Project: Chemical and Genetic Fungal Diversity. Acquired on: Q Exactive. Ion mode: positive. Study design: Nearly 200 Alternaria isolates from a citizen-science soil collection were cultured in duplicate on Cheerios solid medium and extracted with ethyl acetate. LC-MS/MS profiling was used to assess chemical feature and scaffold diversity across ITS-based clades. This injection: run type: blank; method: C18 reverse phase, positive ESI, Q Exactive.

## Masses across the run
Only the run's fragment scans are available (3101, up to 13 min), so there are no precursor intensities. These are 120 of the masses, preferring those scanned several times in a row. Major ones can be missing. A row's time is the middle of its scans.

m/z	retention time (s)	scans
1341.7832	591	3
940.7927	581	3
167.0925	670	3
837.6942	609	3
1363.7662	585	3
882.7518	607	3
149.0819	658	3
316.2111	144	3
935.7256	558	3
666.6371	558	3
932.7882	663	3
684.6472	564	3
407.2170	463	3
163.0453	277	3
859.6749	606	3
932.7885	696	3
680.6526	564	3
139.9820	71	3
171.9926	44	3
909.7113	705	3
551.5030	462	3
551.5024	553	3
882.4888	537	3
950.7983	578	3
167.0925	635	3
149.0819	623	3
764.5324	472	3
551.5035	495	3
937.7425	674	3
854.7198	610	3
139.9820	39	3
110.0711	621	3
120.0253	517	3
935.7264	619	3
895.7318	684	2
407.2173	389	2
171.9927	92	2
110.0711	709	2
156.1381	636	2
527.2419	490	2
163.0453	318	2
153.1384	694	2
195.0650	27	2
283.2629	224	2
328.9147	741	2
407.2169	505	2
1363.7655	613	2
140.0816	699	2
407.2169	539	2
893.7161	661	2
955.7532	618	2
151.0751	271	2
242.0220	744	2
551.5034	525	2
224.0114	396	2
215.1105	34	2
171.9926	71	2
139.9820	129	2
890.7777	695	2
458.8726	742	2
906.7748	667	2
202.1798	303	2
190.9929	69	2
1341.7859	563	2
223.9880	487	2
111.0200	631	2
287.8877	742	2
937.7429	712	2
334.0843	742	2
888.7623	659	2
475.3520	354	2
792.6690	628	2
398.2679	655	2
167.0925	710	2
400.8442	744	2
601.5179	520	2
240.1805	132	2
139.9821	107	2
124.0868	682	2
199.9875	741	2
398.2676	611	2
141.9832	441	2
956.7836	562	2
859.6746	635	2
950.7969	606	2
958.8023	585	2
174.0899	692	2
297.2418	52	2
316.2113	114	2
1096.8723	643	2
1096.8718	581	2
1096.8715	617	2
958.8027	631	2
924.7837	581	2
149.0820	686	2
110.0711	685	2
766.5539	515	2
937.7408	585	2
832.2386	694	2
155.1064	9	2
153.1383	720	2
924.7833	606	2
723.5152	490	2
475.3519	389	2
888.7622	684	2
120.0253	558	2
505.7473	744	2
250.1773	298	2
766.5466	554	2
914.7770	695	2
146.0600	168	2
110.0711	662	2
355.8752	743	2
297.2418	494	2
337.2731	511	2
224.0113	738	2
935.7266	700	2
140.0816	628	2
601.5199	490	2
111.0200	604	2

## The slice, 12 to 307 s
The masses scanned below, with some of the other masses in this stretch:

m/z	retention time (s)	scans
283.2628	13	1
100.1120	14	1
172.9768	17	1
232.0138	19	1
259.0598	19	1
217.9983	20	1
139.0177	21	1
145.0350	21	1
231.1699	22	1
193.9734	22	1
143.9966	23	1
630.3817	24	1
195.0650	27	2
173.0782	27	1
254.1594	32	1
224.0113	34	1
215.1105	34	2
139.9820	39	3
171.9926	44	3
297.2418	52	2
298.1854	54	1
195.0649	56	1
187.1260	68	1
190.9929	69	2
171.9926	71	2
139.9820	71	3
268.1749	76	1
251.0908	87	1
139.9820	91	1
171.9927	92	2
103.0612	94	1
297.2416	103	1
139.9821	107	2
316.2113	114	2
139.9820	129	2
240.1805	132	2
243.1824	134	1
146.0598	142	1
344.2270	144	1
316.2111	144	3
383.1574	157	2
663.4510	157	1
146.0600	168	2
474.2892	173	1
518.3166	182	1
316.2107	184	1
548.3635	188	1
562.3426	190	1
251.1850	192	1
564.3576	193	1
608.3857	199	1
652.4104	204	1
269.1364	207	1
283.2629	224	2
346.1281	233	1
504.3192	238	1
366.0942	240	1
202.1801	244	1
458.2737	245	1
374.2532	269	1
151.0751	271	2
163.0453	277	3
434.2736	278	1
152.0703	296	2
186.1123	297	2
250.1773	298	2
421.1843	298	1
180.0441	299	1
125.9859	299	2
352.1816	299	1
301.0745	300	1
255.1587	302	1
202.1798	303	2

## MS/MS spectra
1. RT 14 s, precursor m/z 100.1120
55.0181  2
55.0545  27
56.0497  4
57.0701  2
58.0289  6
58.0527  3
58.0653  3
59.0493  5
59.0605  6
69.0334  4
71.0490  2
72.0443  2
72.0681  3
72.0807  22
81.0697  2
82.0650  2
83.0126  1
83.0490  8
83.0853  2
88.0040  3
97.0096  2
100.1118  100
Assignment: Ion C6H14N+, likely [M+H]+ of C6H13N; structure open. (p = 0.94).
Peak formulas, by exact mass:
- m/z 55.0545 C4H7+ (C2H7N lost)
- m/z 56.0497 C3H6N+ (C3H8 lost)
- m/z 57.0701 C4H9+ (C2H5N lost)
- m/z 58.0653 C3H8N+ (C3H6 lost)
- m/z 72.0807 C4H10N+ (C2H4 lost)
- m/z 83.0853 C6H11+ (NH3 lost)
- m/z 100.1118 C6H14N+ precursor

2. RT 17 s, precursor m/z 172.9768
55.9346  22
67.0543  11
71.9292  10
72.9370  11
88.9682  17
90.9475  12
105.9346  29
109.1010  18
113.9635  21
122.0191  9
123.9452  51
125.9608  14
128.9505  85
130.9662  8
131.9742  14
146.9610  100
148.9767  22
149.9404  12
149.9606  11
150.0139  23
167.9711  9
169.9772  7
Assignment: Reads as inorganic or metal-containing ion. (p = 0.80)

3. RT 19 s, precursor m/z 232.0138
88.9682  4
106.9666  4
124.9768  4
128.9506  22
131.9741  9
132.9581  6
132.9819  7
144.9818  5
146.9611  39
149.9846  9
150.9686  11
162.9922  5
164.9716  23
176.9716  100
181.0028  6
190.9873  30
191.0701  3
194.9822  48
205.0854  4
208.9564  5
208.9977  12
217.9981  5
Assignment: Reads as inorganic or metal-containing ion. (p = 0.80)

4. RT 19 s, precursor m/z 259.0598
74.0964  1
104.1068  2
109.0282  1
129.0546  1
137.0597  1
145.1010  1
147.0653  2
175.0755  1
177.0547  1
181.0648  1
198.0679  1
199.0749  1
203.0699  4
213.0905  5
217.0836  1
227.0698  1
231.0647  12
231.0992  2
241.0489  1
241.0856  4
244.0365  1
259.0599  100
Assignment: Ion formula probably C14H11O5+. (p = 0.60).
Peak formulas, by exact mass:
- m/z 109.0282 C6H5O2+
- m/z 175.0755 C11H11O2+ (C3O3 lost)
- m/z 177.0547 C10H9O3+ (C4H2O2 lost)
- m/z 181.0648 C13H9O+ (CH2O4 lost)
- m/z 203.0699 C12H11O3+ (C2O2 lost)
- m/z 231.0647 C13H11O4+ (CO lost)
- m/z 241.0489 C14H9O4+ (H2O lost)
- m/z 259.0599 C14H11O5+ precursor

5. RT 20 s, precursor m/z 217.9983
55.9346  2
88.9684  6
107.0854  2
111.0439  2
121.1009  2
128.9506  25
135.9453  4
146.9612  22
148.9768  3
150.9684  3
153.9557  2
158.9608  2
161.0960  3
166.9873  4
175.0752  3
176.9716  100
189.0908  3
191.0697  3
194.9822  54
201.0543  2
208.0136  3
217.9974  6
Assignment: Reads as inorganic or metal-containing ion. (p = 0.80)

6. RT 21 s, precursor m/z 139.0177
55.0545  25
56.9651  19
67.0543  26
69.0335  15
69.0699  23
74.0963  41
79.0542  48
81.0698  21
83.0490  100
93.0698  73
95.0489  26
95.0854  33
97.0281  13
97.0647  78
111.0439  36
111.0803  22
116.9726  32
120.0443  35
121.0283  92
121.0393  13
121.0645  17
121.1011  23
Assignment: Fragments with one fitting formula: 55.0545 C4H7+.

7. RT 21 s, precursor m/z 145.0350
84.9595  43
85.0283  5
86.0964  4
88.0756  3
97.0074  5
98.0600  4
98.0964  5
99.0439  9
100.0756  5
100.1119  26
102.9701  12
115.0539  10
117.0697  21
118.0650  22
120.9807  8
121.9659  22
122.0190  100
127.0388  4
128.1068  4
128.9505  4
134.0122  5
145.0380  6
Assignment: Fragments with one fitting formula: 99.0439 C5H7O2+, 85.0283 C4H5O2+.

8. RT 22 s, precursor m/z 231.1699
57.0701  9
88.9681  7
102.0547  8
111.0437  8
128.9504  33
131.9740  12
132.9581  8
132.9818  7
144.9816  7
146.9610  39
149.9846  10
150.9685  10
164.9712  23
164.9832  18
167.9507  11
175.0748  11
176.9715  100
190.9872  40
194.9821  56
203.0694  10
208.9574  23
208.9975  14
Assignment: Ion formula C11H23N2O3+; adduct and structure open. A better scan would help confirm this. Some main peaks are unassigned, so the spectrum may be mixed.

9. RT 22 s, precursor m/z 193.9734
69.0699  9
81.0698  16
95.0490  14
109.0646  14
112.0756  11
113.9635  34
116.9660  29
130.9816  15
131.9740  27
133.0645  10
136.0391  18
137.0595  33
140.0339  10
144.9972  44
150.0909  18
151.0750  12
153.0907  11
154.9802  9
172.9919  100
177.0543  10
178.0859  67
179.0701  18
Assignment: No annotation.

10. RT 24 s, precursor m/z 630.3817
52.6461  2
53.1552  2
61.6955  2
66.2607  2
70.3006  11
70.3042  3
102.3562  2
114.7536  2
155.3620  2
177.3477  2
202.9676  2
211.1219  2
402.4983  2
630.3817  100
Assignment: Ion formula C31H53N5NaO7+; adduct and structure open. This ion alone may not settle the call.

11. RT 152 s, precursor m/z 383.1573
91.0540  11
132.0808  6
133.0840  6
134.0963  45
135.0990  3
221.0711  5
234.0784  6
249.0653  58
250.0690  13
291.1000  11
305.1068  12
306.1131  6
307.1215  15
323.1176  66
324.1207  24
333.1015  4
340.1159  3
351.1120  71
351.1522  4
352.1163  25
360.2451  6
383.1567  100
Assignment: Fragments with one fitting formula: 134.0963 C9H12N+, 132.0808 C9H10N+, 91.0540 C7H7+. Commonly read as 91.0540 (benzyl or tropylium), though other structures fit.

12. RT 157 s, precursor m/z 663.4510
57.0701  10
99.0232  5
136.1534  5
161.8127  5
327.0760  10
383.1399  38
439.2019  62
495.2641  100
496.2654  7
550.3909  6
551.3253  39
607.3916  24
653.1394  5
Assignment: Likely Tris(2,4-di-tert-butylphenyl)phosphate, CC(C)(C)c1ccc(OP(=O)(Oc2ccc(C(C)(C)C)cc2C(C)(C)C)Oc2ccc(C(C)(C)C)cc2C(C)(C)C)c(C(C)(C)C)c1 or a close isomer (C42H63O4P, [M+H]+). (p = 0.77).
Chance of each structure for C42H63O4P [M+H]+:
- Tris(2,4-di-tert-butylphenyl)phosphate, CC(C)(C)c1ccc(OP(=O)(Oc2ccc(C(C)(C)C)cc2C(C)(C)C)Oc2ccc(C(C)(C)C)cc2C(C)(C)C)c(C(C)(C)C)c1 0.30
- tris(3,5-ditert-butylphenyl) phosphate, CC(C)(C)c1cc(OP(=O)(Oc2cc(C(C)(C)C)cc(C(C)(C)C)c2)Oc2cc(C(C)(C)C)cc(C(C)(C)C)c2)cc(C(C)(C)C)c1 0.05
- tris[2-(2,4,4-trimethylpentan-2-yl)phenyl] phosphate, CC(C)(C)CC(C)(C)c1ccccc1OP(=O)(Oc1ccccc1C(C)(C)CC(C)(C)C)Oc1ccccc1C(C)(C)CC(C)(C)C 0.05
- not listed 0.60
Peak formulas, by exact mass:
- m/z 57.0701 C4H9+
- m/z 383.1399 C22H24O4P+
- m/z 439.2019 C26H32O4P+
- m/z 495.2641 C30H40O4P+
- m/z 607.3916 C38H56O4P+ (C4H8 lost)

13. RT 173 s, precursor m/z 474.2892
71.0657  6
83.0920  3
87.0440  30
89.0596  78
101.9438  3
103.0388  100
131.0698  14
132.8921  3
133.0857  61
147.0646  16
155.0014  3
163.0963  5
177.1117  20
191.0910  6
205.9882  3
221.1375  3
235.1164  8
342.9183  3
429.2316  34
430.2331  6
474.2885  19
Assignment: Ion C20H44NO11+, likely [M+NH4]+ of C20H40O11; structure open. (p = 0.96).
Chance of each structure for C20H40O11 [M+NH4]+:
- CCOC(=O)COCCOCCOCCOCCOCCOCCOCCOCCO (in silico) 0.19
- not listed 0.81
Peak formulas, by exact mass:
- m/z 87.0440 C4H7O2+
- m/z 89.0596 C4H9O2+
- m/z 103.0388 C4H7O3+
- m/z 131.0698 C6H11O3+
- m/z 133.0857 C6H13O3+
- m/z 147.0646 C6H11O4+
- m/z 163.0963 C7H15O4+
- m/z 177.1117 C8H17O4+
- m/z 191.0910 C8H15O5+
- m/z 235.1164 C10H19O6+
- m/z 429.2316 C18H37O11+ (C2H7N lost)
- m/z 474.2885 C20H44NO11+ precursor

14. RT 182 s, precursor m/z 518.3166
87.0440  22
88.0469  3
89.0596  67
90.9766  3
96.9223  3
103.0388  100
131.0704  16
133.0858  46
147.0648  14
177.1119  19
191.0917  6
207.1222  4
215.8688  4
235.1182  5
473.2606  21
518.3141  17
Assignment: Ion C22H48NO12+, likely [M+NH4]+ of C22H44O12; structure open. (p = 0.93).
Chance of each structure for C22H44O12 [M+NH4]+:
- CCOC(=O)COCCOCCOCCOCCOCCOCCOCCOCCOCCO (in silico) 0.20
- COC(=O)CCOCCOCCOCCOCCOCCOCCOCCOCCOCCO 0.03
- not listed 0.77
Peak formulas, by exact mass:
- m/z 87.0440 C4H7O2+
- m/z 89.0596 C4H9O2+
- m/z 103.0388 C4H7O3+
- m/z 131.0704 C6H11O3+
- m/z 133.0858 C6H13O3+
- m/z 147.0648 C6H11O4+
- m/z 177.1119 C8H17O4+
- m/z 191.0917 C8H15O5+
- m/z 235.1182 C10H19O6+
- m/z 518.3141 C22H48NO12+ precursor

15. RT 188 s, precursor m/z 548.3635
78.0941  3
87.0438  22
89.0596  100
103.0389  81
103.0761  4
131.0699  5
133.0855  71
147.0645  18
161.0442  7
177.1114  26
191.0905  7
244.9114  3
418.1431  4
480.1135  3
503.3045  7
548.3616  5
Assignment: Ion C24H54NO12+, likely [M+NH4]+ of C24H50O12; structure open. (p = 0.95).
Peak formulas, by exact mass:
- m/z 87.0438 C4H7O2+
- m/z 89.0596 C4H9O2+
- m/z 103.0389 C4H7O3+
- m/z 103.0761 C5H11O2+
- m/z 131.0699 C6H11O3+
- m/z 133.0855 C6H13O3+
- m/z 147.0645 C6H11O4+
- m/z 161.0442 C6H9O5+
- m/z 177.1114 C8H17O4+
- m/z 191.0905 C8H15O5+
- m/z 503.3045 C22H47O12+ (C2H7N lost)
- m/z 548.3616 C24H54NO12+ precursor

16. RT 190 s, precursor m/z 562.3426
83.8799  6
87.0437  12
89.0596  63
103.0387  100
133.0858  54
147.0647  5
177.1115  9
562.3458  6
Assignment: Ion C24H52NO13+, likely [M+NH4]+ of C24H48O13; structure open. (p = 0.98). Likely class: Carboxylic acids and derivatives.
Chance of each structure for C24H48O13 [M+NH4]+:
- CCOC(=O)COCCOCCOCCOCCOCCOCCOCCOCCOCCOCCO (in silico) 0.19
- COC(=O)CCOCCOCCOCCOCCOCCOCCOCCOCCOCCOCCO 0.03
- not listed 0.78
Peak formulas, by exact mass:
- m/z 87.0437 C4H7O2+
- m/z 89.0596 C4H9O2+
- m/z 103.0387 C4H7O3+
- m/z 133.0858 C6H13O3+
- m/z 147.0647 C6H11O4+
- m/z 177.1115 C8H17O4+
- m/z 562.3458 C24H52NO13+ precursor

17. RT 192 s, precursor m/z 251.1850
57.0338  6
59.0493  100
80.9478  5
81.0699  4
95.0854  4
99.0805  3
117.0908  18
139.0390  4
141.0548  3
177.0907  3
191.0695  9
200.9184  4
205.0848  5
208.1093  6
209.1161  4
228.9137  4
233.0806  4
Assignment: Ion C12H27O5+, likely [M+H]+ of C12H26O5; structure open. (p = 0.93).
Chance of each structure for C12H26O5 [M+H]+:
- Tetrapropylene glycol, CC(O)COC(C)COC(C)COC(C)CO 0.53
- 3-[3-[3-(3-hydroxypropoxy)propoxy]propoxy]propan-1-ol, OCCCOCCCOCCCOCCCO 0.04
- not listed 0.43
Peak formulas, by exact mass:
- m/z 57.0338 C3H5O+
- m/z 59.0493 C3H7O+
- m/z 117.0908 C6H13O2+

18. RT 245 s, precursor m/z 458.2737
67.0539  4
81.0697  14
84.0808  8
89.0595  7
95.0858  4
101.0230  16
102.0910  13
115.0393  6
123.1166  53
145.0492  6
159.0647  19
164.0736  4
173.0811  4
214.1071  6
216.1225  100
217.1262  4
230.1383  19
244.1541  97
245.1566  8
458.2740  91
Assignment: Ion formula C23H40NO8+; adduct and structure open. (p = 0.91). Likely class: Carboxylic acids and derivatives.
Peak formulas, by exact mass:
- m/z 81.0697 C6H9+
- m/z 84.0808 C5H10N+
- m/z 89.0595 C4H9O2+
- m/z 101.0230 C4H5O3+
- m/z 102.0910 C5H12NO+
- m/z 115.0393 C5H7O3+
- m/z 123.1166 C9H15+
- m/z 145.0492 C6H9O4+
- m/z 159.0647 C7H11O4+
- m/z 214.1071 C10H16NO4+
- m/z 216.1225 C10H18NO4+
- m/z 230.1383 C11H20NO4+
- m/z 244.1541 C12H22NO4+
- m/z 458.2740 C23H40NO8+ precursor

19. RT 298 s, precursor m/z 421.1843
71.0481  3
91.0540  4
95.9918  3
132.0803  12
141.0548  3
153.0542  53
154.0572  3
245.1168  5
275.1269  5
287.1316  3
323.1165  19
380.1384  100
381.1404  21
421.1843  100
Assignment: Ion C22H29O8+, likely [M+H]+ of C22H28O8; structure open.

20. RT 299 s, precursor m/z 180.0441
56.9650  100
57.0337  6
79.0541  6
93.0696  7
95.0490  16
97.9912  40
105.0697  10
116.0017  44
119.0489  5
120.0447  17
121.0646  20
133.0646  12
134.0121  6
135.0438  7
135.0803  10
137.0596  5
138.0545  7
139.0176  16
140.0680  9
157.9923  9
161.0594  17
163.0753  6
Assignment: Probably not a sample metabolite as such: calcium adduct ion, CaC6H10N3O+. A better scan would help confirm this. (p = 0.88)

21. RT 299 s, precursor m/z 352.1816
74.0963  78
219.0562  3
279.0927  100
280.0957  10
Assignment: Fragments with one fitting formula: 74.0963 C4H12N+. Ranked ion formulas (unconfirmed): C23H27ClN+ 0.22.

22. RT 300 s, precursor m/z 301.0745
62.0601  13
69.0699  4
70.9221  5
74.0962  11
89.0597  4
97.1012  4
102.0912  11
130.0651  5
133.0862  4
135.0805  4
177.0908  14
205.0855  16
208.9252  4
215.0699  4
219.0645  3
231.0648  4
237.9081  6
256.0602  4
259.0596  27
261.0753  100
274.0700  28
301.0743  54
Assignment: Ion formula C18H15NaOP+; adduct and structure open. This ion alone may not settle the call. Some main peaks are unassigned, so the spectrum may be mixed.

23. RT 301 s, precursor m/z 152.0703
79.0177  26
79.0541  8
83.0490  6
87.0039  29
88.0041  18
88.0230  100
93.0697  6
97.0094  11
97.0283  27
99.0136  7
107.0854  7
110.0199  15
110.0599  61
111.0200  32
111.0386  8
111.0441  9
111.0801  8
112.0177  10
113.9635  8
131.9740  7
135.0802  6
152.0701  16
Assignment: Ion C8H10NO2+, likely [M+H]+ of C8H9NO2; structure open. Some main peaks are unassigned, so the spectrum may be mixed.

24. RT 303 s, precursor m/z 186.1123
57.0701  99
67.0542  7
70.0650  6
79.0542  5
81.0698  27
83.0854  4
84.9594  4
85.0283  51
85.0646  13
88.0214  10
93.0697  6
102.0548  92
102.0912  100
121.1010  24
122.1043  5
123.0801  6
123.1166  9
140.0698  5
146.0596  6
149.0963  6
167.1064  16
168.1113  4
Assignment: Ion C9H16NO3+, likely [M+H]+ of C9H15NO3; structure open. (p = 0.83).
Chance of each structure for C9H15NO3 [M+H]+:
- CC(=O)CC(=O)NC(=O)CC(C)C (in silico) 0.07
- 2-methyl-N-(3-oxobutanoyl)butanamide, CCC(C)C(=O)NC(=O)CC(C)=O 0.06
- N-(3-oxobutanoyl)pentanamide, CCCCC(=O)NC(=O)CC(C)=O 0.04
- not listed 0.83
Peak formulas, by exact mass:
- m/z 57.0701 C4H9+
- m/z 67.0542 C5H7+
- m/z 70.0650 C4H8N+
- m/z 79.0542 C6H7+
- m/z 81.0698 C6H9+
- m/z 83.0854 C6H11+
- m/z 85.0283 C4H5O2+
- m/z 85.0646 C5H9O+
- m/z 93.0697 C7H9+ (C2H7NO3 lost)
- m/z 102.0548 C4H8NO2+ (C5H8O lost)
- m/z 102.0912 C5H12NO+ (C4H4O2 lost)
- m/z 123.0801 C8H11O+ (CH5NO2 lost)
- m/z 140.0698 C7H10NO2+ (C2H6O lost)

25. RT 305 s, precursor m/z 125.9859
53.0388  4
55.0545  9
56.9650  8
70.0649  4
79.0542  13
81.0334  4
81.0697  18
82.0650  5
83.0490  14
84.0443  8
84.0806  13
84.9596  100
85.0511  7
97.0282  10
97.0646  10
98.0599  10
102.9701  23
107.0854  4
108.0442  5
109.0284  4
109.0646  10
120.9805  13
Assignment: Probably not a sample metabolite as such: calcium adduct ion, CaC3H4NO2+. (p = 0.65)

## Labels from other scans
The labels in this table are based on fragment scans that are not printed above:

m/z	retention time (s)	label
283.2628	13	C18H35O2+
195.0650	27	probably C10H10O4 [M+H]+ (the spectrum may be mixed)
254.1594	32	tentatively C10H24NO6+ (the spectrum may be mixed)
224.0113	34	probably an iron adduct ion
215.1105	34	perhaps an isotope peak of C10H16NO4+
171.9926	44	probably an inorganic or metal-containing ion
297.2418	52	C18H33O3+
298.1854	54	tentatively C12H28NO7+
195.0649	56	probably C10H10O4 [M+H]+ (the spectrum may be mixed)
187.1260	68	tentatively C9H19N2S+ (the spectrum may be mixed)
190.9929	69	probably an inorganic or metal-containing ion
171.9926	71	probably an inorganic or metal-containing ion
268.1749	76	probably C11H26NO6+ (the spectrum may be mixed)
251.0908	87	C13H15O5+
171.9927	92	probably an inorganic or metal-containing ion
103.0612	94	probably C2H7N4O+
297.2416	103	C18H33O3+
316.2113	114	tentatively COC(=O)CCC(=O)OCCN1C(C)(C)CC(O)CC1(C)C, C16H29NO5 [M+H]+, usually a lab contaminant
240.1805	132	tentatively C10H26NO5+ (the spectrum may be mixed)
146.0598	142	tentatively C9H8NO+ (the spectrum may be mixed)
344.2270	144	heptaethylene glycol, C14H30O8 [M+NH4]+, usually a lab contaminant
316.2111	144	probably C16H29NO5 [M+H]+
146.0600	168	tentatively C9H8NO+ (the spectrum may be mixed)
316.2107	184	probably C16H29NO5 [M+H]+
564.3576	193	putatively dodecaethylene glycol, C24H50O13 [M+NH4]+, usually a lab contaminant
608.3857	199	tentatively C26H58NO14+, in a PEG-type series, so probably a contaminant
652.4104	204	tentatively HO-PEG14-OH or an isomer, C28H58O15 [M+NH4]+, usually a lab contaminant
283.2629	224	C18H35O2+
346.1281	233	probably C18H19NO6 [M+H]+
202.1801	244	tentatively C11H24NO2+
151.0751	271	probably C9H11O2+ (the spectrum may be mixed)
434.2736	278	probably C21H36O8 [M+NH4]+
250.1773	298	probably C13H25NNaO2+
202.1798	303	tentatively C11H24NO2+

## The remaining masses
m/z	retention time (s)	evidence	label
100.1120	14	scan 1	probably C6H13N [M+H]+
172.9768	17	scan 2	probably an inorganic or metal-containing ion
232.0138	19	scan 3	probably an inorganic or metal-containing ion
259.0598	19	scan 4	tentatively C14H11O5+
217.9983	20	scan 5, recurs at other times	probably an inorganic or metal-containing ion (perhaps background, or a peak's tail)
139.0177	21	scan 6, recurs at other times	unknown (perhaps background, or a peak's tail)
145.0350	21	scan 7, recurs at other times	unknown (perhaps background, or a peak's tail)
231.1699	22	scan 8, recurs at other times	probably C11H23N2O3+ (the spectrum may be mixed) (perhaps background, or a peak's tail)
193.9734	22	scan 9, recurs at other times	unknown (perhaps background, or a peak's tail)
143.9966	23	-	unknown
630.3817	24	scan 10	probably C31H53N5NaO7+
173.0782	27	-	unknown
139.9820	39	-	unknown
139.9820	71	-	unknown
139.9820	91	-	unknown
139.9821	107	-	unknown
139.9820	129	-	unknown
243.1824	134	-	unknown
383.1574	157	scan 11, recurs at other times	unknown (perhaps background, or a peak's tail)
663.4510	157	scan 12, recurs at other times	likely Tris(2,4-di-tert-butylphenyl)phosphate or an isomer, C42H63O4P [M+H]+, usually a lab contaminant (perhaps background, or a peak's tail)
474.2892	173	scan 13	probably C20H40O11 [M+NH4]+
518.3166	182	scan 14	probably C22H44O12 [M+NH4]+
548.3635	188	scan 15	probably C24H50O12 [M+NH4]+, in a PEG-type series, so probably a contaminant
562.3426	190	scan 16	probably C24H48O13 [M+NH4]+
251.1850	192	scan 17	probably C12H26O5 [M+H]+
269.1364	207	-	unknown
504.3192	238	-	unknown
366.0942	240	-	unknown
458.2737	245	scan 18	C23H40NO8+
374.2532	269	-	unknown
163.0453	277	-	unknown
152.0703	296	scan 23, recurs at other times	probably C8H9NO2 [M+H]+ (the spectrum may be mixed) (perhaps background, or a peak's tail)
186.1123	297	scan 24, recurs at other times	probably C9H15NO3 [M+H]+ (perhaps background, or a peak's tail)
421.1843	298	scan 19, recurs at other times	probably C22H28O8 [M+H]+ (perhaps background, or a peak's tail)
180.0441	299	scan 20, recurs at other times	probably a calcium adduct ion (perhaps background, or a peak's tail)
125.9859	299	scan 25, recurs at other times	probably a calcium adduct ion (perhaps background, or a peak's tail)
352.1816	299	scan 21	unknown
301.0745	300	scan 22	probably C18H15NaOP+ (the spectrum may be mixed)
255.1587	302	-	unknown